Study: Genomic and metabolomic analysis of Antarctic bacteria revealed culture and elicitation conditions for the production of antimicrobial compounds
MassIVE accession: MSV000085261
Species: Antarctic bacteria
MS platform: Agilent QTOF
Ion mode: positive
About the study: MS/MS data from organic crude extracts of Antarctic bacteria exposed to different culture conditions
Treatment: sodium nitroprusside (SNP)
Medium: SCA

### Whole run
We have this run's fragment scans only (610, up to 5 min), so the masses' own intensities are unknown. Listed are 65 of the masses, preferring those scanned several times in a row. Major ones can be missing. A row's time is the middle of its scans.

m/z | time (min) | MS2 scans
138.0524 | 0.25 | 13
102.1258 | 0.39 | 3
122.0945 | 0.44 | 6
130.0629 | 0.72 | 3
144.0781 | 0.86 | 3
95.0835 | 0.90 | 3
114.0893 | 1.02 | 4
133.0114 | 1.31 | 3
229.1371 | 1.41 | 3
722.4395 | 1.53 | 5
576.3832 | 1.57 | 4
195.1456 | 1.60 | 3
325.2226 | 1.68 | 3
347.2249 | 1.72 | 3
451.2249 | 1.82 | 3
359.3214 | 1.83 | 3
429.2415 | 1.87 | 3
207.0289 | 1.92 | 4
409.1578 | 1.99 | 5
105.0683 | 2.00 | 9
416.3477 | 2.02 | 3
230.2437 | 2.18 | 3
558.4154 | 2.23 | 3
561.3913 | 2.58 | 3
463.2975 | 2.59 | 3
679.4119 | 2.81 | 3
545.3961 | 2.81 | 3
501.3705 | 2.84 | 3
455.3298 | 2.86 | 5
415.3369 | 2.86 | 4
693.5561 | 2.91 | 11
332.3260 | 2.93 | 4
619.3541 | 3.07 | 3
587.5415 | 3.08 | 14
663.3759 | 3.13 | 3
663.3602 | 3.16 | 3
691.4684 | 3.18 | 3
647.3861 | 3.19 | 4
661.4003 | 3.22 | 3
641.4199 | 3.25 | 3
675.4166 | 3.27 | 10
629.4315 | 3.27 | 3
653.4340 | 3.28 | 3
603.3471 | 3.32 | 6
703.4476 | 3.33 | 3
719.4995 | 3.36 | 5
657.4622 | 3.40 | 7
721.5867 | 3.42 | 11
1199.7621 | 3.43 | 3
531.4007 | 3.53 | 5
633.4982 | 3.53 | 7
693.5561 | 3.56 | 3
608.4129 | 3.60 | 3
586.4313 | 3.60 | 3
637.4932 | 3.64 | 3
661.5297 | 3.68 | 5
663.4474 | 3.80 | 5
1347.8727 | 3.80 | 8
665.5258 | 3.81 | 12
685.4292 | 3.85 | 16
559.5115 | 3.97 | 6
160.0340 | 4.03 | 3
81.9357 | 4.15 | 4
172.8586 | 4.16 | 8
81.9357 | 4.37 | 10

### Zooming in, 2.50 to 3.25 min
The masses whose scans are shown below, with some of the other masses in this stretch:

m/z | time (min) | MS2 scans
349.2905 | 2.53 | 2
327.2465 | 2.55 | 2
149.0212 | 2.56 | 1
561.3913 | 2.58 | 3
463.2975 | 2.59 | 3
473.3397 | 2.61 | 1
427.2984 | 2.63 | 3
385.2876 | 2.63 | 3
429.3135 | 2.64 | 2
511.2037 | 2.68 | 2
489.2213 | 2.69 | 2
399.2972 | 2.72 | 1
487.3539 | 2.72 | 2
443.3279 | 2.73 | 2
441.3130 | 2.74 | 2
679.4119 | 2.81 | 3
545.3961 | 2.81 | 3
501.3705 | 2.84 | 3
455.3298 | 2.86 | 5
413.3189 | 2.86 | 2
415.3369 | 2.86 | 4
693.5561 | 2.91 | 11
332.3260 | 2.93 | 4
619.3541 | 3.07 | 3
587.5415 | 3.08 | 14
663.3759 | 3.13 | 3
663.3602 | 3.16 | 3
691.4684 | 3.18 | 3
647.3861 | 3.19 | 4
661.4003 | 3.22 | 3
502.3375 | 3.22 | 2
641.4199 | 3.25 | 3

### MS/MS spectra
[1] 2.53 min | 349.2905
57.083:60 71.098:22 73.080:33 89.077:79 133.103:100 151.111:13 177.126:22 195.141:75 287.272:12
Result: Tentative composition C19H41O5+. This scan alone may not settle the call. Much of the strong signal is not assigned to this ion.

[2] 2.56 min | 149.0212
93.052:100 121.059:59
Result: Tentative composition C8H5O3+. This scan alone may not settle the call.

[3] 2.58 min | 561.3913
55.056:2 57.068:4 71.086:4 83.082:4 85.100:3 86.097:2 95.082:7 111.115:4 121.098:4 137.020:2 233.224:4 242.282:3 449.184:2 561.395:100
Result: Fragments with one fitting formula: 111.115 C8H15+, 86.097 C5H12N+, 85.100 C6H13+, 71.086 C5H11+, 57.068 C4H9+. Often a marker: 86.097 (leucine or isoleucine immonium); isomers are possible.

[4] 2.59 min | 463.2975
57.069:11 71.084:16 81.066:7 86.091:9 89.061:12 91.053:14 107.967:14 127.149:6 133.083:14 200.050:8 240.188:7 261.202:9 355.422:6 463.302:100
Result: Tentative composition C25H44NaO6+. This scan alone may not settle the call.

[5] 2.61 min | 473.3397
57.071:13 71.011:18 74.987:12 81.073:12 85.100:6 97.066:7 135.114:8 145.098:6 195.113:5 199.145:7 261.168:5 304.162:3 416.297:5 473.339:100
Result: C24H50NaO7+; most likely C24H50O7 as [M+Na]+. No structure assigned. (p = 0.83). Likely class: Organooxygen compounds. Another ion of the same compound would help confirm this.
Assigned peaks: 57.071 C4H9+; 71.011 CH4NaO2+; 85.100 C6H13+; 97.066 C6H9O+; 261.168 C13H25O5+; 473.339 C24H50NaO7+ (precursor)

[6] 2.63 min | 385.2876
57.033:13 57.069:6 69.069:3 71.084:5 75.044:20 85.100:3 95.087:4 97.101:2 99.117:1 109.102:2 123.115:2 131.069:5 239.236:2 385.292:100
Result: Tentative composition C20H42NaO5+. Another ion of the same compound would help confirm this. (p = 0.67).
Assigned peaks: 57.033 C3H5O+; 57.069 C4H9+; 69.069 C5H9+; 71.084 C5H11+; 75.044 C3H7O2+; 85.100 C6H13+; 95.087 C7H11+; 97.101 C7H13+; 99.117 C7H15+; 109.102 C8H13+; 131.069 C6H11O3+; 239.236 C16H31O+; 385.292 C20H42NaO5+ (precursor)

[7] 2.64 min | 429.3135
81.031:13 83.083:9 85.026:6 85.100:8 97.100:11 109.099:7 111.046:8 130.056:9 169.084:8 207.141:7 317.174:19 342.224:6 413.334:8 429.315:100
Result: Tentative composition C22H46NaO6+. Another ion of the same compound would help confirm this.

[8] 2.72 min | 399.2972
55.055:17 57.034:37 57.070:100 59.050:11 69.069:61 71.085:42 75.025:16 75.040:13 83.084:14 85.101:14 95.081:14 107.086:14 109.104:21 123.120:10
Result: Fragments with one fitting formula: 107.086 C8H11+, 85.101 C6H13+, 83.084 C6H11+, 71.085 C5H11+, 69.069 C5H9+, 59.050 C3H7O+, 57.070 C4H9+, 57.034 C3H5O+, 55.055 C4H7+.

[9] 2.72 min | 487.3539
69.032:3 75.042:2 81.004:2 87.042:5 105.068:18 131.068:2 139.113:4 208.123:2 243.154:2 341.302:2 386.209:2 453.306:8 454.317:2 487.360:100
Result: Tentative composition C25H52NaO7+. Another ion of the same compound would help confirm this.

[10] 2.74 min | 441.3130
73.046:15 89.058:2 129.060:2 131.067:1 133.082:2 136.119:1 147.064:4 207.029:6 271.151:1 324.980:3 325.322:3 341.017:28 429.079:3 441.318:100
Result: Likely siloxane background ion. (p = 0.95)

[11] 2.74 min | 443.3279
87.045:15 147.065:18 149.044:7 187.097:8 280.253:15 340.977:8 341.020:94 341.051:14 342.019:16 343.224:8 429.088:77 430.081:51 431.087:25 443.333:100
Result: Likely siloxane background ion. This scan alone may not settle the call. (p = 0.93)

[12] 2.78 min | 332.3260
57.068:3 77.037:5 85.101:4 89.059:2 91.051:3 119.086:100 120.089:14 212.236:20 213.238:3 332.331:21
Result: [M]+ of C23H42N; probably dodecyl-[(4-ethylphenyl)methyl]-dimethylazanium, CCCCCCCCCCCC[N+](C)(C)Cc1ccc(CC)cc1 or a near isomer. (p = 0.72). Likely class: Benzene and substituted derivatives.
Assigned peaks: 77.037 C6H5+; 85.101 C6H13+; 119.086 C9H11+; 212.236 C14H30N+; 332.331 C23H42N+ (precursor)

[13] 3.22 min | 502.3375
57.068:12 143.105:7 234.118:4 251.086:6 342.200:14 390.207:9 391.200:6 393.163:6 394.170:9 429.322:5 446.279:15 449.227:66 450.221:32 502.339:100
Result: Precursor loses C4H8 to 446.279. Fragments with one fitting formula: 57.068 C4H9+.

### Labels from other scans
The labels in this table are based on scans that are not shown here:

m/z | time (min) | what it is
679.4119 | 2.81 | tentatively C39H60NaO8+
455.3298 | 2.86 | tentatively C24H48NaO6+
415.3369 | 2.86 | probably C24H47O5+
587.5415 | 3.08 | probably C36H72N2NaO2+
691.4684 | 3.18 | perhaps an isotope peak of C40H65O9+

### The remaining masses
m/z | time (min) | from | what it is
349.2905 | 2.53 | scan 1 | tentatively C19H41O5+ (the spectrum may be mixed)
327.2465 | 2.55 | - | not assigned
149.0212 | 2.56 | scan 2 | tentatively C8H5O3+
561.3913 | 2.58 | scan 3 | not assigned
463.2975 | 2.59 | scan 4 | tentatively C25H44NaO6+
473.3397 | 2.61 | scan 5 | probably C24H50O7 [M+Na]+
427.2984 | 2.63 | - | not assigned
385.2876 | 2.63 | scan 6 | tentatively C20H42NaO5+
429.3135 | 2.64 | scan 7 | tentatively C22H46NaO6+
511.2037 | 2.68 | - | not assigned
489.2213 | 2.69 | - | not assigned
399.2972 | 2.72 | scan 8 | not assigned
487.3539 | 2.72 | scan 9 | tentatively C25H52NaO7+
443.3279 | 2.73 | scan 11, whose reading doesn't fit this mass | not assigned
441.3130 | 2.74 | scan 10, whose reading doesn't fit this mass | not assigned
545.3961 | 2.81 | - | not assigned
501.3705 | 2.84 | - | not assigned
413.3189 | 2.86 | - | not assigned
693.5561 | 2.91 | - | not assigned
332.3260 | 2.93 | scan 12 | likely dodecyl-[(4-ethylphenyl)methyl]-dimethylazanium or an isomer, C23H42N [M]+, usually a lab contaminant
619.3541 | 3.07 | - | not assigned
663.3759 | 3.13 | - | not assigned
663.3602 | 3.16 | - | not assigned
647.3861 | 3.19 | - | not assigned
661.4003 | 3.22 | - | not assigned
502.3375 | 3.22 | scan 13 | not assigned
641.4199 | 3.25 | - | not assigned